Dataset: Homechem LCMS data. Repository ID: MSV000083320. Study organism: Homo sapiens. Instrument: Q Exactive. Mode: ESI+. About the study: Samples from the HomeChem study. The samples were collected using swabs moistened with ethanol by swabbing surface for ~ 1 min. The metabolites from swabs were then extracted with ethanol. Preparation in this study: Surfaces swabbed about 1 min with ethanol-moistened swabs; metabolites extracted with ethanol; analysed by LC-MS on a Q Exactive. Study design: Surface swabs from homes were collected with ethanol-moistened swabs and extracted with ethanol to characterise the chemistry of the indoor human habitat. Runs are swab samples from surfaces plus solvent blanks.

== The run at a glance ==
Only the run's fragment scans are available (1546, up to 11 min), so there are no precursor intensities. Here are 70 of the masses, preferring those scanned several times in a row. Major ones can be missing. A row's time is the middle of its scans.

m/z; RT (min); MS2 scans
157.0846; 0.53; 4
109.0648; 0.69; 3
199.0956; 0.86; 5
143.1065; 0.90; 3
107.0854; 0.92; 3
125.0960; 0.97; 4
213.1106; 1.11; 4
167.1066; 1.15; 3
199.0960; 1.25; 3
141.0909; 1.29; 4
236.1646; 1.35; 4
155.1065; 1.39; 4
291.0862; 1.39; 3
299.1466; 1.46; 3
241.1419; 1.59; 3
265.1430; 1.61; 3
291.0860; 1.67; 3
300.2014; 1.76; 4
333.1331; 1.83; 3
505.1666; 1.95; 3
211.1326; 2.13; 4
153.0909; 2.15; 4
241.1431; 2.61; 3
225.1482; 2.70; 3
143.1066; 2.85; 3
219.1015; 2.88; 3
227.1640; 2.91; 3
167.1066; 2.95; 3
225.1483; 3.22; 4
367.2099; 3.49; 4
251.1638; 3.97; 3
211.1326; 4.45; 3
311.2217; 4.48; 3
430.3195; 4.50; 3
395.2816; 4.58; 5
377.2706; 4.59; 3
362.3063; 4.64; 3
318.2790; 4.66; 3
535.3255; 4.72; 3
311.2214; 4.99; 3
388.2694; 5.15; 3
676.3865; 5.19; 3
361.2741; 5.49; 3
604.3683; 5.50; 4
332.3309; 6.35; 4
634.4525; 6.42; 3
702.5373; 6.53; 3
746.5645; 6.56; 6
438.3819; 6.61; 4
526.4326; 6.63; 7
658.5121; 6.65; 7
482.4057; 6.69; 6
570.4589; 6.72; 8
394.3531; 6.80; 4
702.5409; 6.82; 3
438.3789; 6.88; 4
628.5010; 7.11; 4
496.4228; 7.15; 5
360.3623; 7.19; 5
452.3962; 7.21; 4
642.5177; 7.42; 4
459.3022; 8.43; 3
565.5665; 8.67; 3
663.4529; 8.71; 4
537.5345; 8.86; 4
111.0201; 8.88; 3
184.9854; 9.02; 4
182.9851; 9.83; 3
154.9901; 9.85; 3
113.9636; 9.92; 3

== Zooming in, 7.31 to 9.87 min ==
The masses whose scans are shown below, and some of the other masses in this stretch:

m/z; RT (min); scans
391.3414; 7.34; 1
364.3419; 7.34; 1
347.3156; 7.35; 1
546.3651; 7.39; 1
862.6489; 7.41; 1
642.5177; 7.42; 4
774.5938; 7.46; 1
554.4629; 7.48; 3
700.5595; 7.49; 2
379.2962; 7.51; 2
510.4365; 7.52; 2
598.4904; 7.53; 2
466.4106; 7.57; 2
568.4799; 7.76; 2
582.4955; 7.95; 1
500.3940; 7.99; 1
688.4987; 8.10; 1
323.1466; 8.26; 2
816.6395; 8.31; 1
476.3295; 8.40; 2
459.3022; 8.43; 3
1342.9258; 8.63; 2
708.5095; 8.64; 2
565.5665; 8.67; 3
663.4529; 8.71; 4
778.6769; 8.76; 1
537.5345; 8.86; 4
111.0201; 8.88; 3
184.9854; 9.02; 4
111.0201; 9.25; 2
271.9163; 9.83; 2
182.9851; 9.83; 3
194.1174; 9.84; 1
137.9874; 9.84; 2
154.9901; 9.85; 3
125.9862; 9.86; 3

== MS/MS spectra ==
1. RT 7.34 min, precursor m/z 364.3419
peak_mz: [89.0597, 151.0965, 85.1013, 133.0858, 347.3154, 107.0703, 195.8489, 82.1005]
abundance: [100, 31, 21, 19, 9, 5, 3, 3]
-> Tentatively 2-[2-(2-tetradecoxyethoxy)ethoxy]ethanol, CCCCCCCCCCCCCCOCCOCCOCCO or a related isomer (C20H42O4, [M+NH4]+). Confidence 0.61.
Assigned peaks:
347.3154: C20H43O4+ (NH3 lost)
151.0965: C6H15O4+
107.0703: C4H11O3+
85.1013: C6H13+

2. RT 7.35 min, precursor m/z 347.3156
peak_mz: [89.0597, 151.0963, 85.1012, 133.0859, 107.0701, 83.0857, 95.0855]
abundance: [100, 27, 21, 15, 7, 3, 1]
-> Appears at about the same time as scan 1, and together they fit one molecule, C20H42O4, as [M+NH4]+ there and [M+H]+ here. The ion is then C20H43O4+.
Assigned peaks:
151.0963: C6H15O4+ (C14H28 lost)
107.0701: C4H11O3+
85.1012: C6H13+
Candidates for C20H42O4 [M+H]+, with the chance of each:
2-[2-(2-tetradecoxyethoxy)ethoxy]ethanol, CCCCCCCCCCCCCCOCCOCCOCCO, p=59%
something else, p=41%

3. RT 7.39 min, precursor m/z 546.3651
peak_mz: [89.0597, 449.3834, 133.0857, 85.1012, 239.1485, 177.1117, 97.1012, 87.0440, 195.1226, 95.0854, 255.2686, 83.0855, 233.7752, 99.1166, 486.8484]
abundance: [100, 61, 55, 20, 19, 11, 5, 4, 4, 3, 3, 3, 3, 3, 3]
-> Likely formula C25H52O9S ([M+NH4]+, ion C25H56NO9S+). Confidence 0.91.
Assigned peaks:
449.3834: C25H53O6+ (H3NO3S lost)
239.1485: C10H23O6+
177.1117: C8H17O4+
133.0857: C6H13O3+
97.1012: C7H13+
89.0597: C4H9O2+
85.1012: C6H13+
Candidates for C25H52O9S [M+NH4]+, with the chance of each:
CCCCCCCCCCCCCCCOCCOCCOCCOCCOCCOS(=O)(=O)O, p=47%
something else, p=53%

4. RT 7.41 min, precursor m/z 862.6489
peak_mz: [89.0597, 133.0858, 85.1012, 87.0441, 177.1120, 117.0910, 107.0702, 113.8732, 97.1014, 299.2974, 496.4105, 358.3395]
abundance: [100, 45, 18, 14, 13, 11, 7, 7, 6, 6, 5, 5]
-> Likely formula C43H88O15 ([M+NH4]+, ion C43H92NO15+). Confidence 0.94. Class: Organooxygen compounds.
Assigned peaks:
177.1120: C8H17O4+
133.0858: C6H13O3+
117.0910: C6H13O2+
107.0702: C4H11O3+
97.1014: C7H13+
89.0597: C4H9O2+
87.0441: C4H7O2+
85.1012: C6H13+

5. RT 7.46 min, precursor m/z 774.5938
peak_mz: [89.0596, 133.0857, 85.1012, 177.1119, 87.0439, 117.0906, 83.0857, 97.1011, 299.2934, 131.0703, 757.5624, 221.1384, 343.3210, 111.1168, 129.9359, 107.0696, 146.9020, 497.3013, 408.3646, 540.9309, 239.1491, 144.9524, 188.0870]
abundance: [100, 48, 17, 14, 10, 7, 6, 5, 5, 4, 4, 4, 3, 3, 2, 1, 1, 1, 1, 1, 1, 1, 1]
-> Likely formula C39H80O13 ([M+NH4]+, ion C39H84NO13+). Confidence 0.99.
Assigned peaks:
299.2934: C19H39O2+
177.1119: C8H17O4+
133.0857: C6H13O3+
131.0703: C6H11O3+
117.0906: C6H13O2+
97.1011: C7H13+
89.0596: C4H9O2+
87.0439: C4H7O2+
85.1012: C6H13+
83.0857: C6H11+
Candidates for C39H80O13 [M+NH4]+, with the chance of each:
CCCCCCCCCCCCCCCOCCOCCOCCOCCOCCOCCOCCOCCOCCOCCOCCOCCO, p=49%
something else, p=51%

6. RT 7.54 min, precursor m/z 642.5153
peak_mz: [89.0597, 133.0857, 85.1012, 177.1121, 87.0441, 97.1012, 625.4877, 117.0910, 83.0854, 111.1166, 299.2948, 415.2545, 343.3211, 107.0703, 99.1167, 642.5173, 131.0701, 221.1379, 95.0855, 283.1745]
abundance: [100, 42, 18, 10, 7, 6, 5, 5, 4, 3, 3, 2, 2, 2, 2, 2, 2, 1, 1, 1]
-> Ion formula C33H72NO10+; adduct and structure open. Confidence 0.99.
Assigned peaks:
642.5173: C33H72NO10+ (precursor)
625.4877: C33H69O10+ (NH3 lost)
177.1121: C8H17O4+
133.0857: C6H13O3+
117.0910: C6H13O2+
97.1012: C7H13+
89.0597: C4H9O2+
87.0441: C4H7O2+
85.1012: C6H13+
83.0854: C6H11+

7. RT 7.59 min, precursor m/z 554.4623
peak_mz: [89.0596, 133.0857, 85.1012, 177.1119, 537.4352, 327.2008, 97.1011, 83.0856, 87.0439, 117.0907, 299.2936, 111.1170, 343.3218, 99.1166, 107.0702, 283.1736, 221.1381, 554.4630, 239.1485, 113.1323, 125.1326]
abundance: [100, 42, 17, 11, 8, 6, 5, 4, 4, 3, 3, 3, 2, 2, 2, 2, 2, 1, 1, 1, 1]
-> Likely formula C29H60O8 ([M+NH4]+, ion C29H64NO8+). Confidence 1.00. Class: Organooxygen compounds.
Assigned peaks:
554.4630: C29H64NO8+ (precursor)
537.4352: C29H61O8+ (NH3 lost)
327.2008: C14H31O8+
97.1011: C7H13+
85.1012: C6H13+
83.0856: C6H11+
Candidates for C29H60O8 [M+NH4]+, with the chance of each:
CCCCCCCCCCCCCCCOCCOCCOCCOCCOCCOCCOCCO, p=48%
something else, p=52%

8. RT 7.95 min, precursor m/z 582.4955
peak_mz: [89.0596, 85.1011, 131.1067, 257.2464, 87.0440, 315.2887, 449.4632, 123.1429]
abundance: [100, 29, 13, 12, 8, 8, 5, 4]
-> Likely formula C31H64O8 ([M+NH4]+, ion C31H68NO8+). Confidence 0.94.
Assigned peaks:
315.2887: C19H39O3+
257.2464: C16H33O2+
131.1067: C7H15O2+
87.0440: C4H7O2+
85.1011: C6H13+

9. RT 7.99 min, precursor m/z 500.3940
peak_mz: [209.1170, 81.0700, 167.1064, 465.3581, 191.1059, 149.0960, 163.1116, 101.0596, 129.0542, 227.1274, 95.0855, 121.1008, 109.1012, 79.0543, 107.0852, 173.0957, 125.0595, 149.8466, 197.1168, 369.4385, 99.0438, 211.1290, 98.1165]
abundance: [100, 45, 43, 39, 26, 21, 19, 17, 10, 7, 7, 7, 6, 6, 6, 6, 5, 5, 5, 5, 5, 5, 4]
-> Likely formula C28H50O6 ([M+NH4]+, ion C28H54NO6+). Confidence 0.98.
Assigned peaks:
465.3581: C28H49O5+ (H2O + NH3 lost)
227.1274: C12H19O4+
209.1170: C12H17O3+
197.1168: C11H17O3+
191.1059: C12H15O2+
173.0957: C12H13O+
167.1064: C10H15O2+
163.1116: C11H15O+
149.0960: C10H13O+
129.0542: C6H9O3+
125.0595: C7H9O2+
121.1008: C9H13+
109.1012: C8H13+
107.0852: C8H11+
101.0596: C5H9O2+
99.0438: C5H7O2+
95.0855: C7H11+
81.0700: C6H9+
79.0543: C6H7+

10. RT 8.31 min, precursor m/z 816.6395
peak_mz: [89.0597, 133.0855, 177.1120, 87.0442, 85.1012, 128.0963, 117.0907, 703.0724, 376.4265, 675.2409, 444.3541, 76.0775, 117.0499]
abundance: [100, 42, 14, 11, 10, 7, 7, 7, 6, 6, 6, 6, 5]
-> Likely formula C42H86O13 ([M+NH4]+, ion C42H90NO13+). Confidence 0.93.
Assigned peaks:
177.1120: C8H17O4+
133.0855: C6H13O3+
117.0907: C6H13O2+
89.0597: C4H9O2+
87.0442: C4H7O2+
85.1012: C6H13+

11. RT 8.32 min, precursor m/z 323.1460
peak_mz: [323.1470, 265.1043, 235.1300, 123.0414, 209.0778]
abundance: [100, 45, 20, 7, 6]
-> Likely formula C15H24O6 ([M+Na]+, ion C15H24NaO6+). Confidence 0.98.
Assigned peaks:
323.1470: C15H24NaO6+ (precursor)
265.1043: C12H18NaO5+ (C3H6O lost)
235.1300: C12H20NaO3+ (C3H4O3 lost)
209.0778: C9H14NaO4+ (C6H10O2 lost)
123.0414: C5H8NaO2+
Candidates for C15H24O6 [M+Na]+, with the chance of each:
C=CCOC1C(C2COC(C)(C)O2)OC2OC(C)(C)OC21, p=6%
C=CCC1(O)C(C2COC(C)(C)O2)OC2OC(C)(C)OC21, p=6%
C=CC1(O)C2OC(C)(C)OC2OC1(C)C1COC(C)(C)O1, p=3%
something else, p=85%

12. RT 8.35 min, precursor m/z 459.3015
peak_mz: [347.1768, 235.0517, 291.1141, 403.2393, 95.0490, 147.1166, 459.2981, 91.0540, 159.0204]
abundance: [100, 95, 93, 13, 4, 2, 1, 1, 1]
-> Likely formula C28H43O3P ([M+H]+, ion C28H44O3P+). Confidence 0.90.
Assigned peaks:
459.2981: C28H44O3P+ (precursor)
403.2393: C24H36O3P+ (C4H8 lost)
347.1768: C20H28O3P+ (C8H16 lost)
291.1141: C16H20O3P+ (C12H24 lost)
235.0517: C12H12O3P+
Candidates for C28H43O3P [M+H]+, with the chance of each:
bis(2,4-ditert-butylphenyl) hydrogen phosphite, CC(C)(C)c1ccc(OP(O)Oc2ccc(C(C)(C)C)cc2C(C)(C)C)c(C(C)(C)C)c1, p=49%
bis(3,5-ditert-butylphenyl) hydrogen phosphite, CC(C)(C)c1cc(OP(O)Oc2cc(C(C)(C)C)cc(C(C)(C)C)c2)cc(C(C)(C)C)c1, p=3%
bis(3,4-ditert-butylphenyl) hydrogen phosphite, CC(C)(C)c1ccc(OP(O)Oc2ccc(C(C)(C)C)c(C(C)(C)C)c2)cc1C(C)(C)C, p=3%
something else, p=45%

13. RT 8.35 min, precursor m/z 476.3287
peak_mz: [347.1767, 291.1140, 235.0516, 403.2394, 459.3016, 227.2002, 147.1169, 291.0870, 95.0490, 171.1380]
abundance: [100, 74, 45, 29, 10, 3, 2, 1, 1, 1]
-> Elutes with scan 12, and the two masses fit one molecule, C28H43O3P, as [M+H]+ there and [M+NH4]+ here. [M+NH4]+ of C28H43O3P; best candidate, uncertain: bis(2,4-ditert-butylphenyl) hydrogen phosphite, CC(C)(C)c1ccc(OP(O)Oc2ccc(C(C)(C)C)cc2C(C)(C)C)c(C(C)(C)C)c1. Confidence 0.57.
Assigned peaks:
459.3016: C28H44O3P+ (NH3 lost)
403.2394: C24H36O3P+ (C4H11N lost)
347.1767: C20H28O3P+ (C8H19N lost)
291.1140: C16H20O3P+ (C12H27N lost)
235.0516: C12H12O3P+
Candidates for C28H43O3P [M+NH4]+, with the chance of each:
bis(2,4-ditert-butylphenyl) hydrogen phosphite, CC(C)(C)c1ccc(OP(O)Oc2ccc(C(C)(C)C)cc2C(C)(C)C)c(C(C)(C)C)c1, p=57%
something else, p=43%

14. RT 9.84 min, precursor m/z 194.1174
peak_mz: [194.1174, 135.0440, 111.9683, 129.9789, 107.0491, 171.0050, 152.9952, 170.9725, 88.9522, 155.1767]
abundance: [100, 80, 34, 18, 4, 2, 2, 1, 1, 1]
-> Ion formula C11H16NO2+; adduct and structure open. Confidence 1.00.
Assigned peaks:
194.1174: C11H16NO2+ (precursor)
135.0440: C8H7O2+ (C3H9N lost)
107.0491: C7H7O+ (C4H9NO lost)
Candidates for C11H16NO2 [M]+, with the chance of each:
(4-carboxyphenyl)methyl-trimethylazanium, C[N+](C)(C)Cc1ccc(C(=O)O)cc1, p=32%
something else, p=68%

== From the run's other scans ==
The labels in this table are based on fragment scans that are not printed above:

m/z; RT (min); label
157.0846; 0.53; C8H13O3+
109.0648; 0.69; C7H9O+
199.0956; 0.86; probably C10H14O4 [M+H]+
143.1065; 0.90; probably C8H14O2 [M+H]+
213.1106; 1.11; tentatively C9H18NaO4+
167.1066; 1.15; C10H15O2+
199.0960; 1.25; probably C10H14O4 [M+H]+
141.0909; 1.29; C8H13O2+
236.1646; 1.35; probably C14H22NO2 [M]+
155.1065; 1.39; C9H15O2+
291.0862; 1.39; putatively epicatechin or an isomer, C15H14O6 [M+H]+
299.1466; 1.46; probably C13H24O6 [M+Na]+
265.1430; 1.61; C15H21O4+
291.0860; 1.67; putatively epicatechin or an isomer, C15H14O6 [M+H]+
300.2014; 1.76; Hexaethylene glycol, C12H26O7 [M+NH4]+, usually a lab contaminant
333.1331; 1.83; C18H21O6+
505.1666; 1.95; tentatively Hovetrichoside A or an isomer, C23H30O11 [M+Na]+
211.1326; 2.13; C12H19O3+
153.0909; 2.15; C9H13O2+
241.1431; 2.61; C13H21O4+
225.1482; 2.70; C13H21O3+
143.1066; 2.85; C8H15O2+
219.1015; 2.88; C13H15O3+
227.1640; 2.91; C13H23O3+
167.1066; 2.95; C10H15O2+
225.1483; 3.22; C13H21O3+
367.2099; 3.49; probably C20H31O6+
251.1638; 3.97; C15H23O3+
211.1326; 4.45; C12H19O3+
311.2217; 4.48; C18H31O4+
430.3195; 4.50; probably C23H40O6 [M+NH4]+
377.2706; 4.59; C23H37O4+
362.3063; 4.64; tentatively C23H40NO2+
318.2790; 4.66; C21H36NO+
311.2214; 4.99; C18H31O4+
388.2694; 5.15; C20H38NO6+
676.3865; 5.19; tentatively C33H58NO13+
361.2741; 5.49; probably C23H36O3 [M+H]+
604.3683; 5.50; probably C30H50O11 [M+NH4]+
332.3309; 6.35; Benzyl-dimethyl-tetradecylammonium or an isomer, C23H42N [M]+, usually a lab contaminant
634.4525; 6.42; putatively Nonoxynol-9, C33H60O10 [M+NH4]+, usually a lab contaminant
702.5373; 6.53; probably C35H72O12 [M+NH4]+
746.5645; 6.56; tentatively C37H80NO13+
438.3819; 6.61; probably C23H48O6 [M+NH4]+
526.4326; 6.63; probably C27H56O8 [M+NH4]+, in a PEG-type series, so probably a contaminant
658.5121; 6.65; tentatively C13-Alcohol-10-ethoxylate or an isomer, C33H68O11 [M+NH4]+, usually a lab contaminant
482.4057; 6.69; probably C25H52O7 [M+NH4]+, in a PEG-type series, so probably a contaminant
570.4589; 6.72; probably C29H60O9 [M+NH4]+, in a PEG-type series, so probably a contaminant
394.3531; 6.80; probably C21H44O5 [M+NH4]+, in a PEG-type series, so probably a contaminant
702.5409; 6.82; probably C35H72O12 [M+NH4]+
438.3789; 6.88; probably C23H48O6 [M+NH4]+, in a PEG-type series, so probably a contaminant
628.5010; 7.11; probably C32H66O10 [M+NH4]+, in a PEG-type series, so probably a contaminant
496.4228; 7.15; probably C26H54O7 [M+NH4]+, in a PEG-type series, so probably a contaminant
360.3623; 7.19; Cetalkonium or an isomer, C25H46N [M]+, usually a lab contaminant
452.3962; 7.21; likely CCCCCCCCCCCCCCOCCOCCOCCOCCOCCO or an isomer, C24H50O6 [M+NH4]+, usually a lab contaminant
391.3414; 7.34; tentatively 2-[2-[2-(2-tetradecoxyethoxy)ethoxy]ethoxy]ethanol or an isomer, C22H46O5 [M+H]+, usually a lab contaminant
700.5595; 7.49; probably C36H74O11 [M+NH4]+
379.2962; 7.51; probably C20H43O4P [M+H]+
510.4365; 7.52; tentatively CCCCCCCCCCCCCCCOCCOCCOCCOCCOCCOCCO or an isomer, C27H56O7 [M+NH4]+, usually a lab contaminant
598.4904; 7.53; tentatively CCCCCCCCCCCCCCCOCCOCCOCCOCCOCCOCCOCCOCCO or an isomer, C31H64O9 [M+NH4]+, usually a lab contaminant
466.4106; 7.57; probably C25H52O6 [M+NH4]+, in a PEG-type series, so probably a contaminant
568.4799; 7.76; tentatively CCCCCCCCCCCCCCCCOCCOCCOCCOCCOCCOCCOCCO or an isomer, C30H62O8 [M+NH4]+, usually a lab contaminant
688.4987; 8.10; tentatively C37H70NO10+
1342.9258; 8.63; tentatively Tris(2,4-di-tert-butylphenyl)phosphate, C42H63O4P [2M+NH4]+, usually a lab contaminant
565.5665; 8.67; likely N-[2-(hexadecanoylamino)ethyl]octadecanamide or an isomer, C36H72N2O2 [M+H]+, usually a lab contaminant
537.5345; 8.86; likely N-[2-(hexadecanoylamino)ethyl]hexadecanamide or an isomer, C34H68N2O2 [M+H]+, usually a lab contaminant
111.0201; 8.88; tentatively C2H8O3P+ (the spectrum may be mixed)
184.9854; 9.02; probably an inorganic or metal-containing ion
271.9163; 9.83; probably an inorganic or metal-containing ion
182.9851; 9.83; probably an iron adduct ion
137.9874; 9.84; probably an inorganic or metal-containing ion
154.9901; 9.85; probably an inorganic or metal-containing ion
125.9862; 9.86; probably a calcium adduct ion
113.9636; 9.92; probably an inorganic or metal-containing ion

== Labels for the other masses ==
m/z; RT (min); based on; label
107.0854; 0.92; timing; probably [M+H-2H2O]+ of the molecule that gives 143.1065 (C8H14O2)
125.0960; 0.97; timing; probably [M+H-H2O]+ of the molecule that gives 143.1065 (C8H14O2)
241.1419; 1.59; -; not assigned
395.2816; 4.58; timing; probably [M+H-H2O]+ of the molecule that gives 430.3195 (C23H40O6)
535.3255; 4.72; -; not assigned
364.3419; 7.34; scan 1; tentatively 2-[2-(2-tetradecoxyethoxy)ethoxy]ethanol or an isomer, C20H42O4 [M+NH4]+, usually a lab contaminant
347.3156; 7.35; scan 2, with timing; probably [M+H]+ of the molecule that gives 364.3419 (tentatively 2-[2-(2-tetradecoxyethoxy)ethoxy]ethanol or an isomer), usually a lab contaminant
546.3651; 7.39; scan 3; probably C25H52O9S [M+NH4]+
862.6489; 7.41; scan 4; probably C43H88O15 [M+NH4]+, in a PEG-type series, so probably a contaminant
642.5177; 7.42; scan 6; C33H72NO10+, in a PEG-type series, so probably a contaminant
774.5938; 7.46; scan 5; probably C39H80O13 [M+NH4]+, in a PEG-type series, so probably a contaminant
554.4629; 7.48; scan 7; probably C29H60O8 [M+NH4]+, in a PEG-type series, so probably a contaminant
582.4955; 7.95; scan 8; probably C31H64O8 [M+NH4]+
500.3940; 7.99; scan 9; probably C28H50O6 [M+NH4]+
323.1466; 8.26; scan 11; probably C15H24O6 [M+Na]+
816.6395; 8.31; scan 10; probably C42H86O13 [M+NH4]+
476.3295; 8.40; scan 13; tentatively bis(2,4-ditert-butylphenyl) hydrogen phosphite, C28H43O3P [M+NH4]+, usually a lab contaminant
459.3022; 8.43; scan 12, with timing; probably [M+H]+ of the molecule that gives 476.3295 (C28H43O3P), usually a lab contaminant
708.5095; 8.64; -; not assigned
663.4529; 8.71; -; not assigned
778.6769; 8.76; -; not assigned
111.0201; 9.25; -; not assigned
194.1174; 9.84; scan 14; C11H16NO2+

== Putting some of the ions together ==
- At 0.90 min, 3 masses probably come from one molecule, C8H14O2: 143.1065 [M+H]+, 125.0960 [M+H-H2O]+ and 107.0854 [M+H-2H2O]+.
- At 4.50 min, 2 masses probably come from one molecule, C23H40O6: 430.3195 [M+NH4]+ and 395.2816 [M+H-H2O]+.
- At 7.34 min, 2 masses probably come from one molecule, tentatively 2-[2-(2-tetradecoxyethoxy)ethoxy]ethanol or an isomer (C20H42O4), usually a lab contaminant: 364.3419 [M+NH4]+ and 347.3156 [M+H]+.
- At 8.40 min, 2 masses probably come from one molecule, tentatively bis(2,4-ditert-butylphenyl) hydrogen phosphite (C28H43O3P), usually a lab contaminant: 476.3295 [M+NH4]+ and 459.3022 [M+H]+.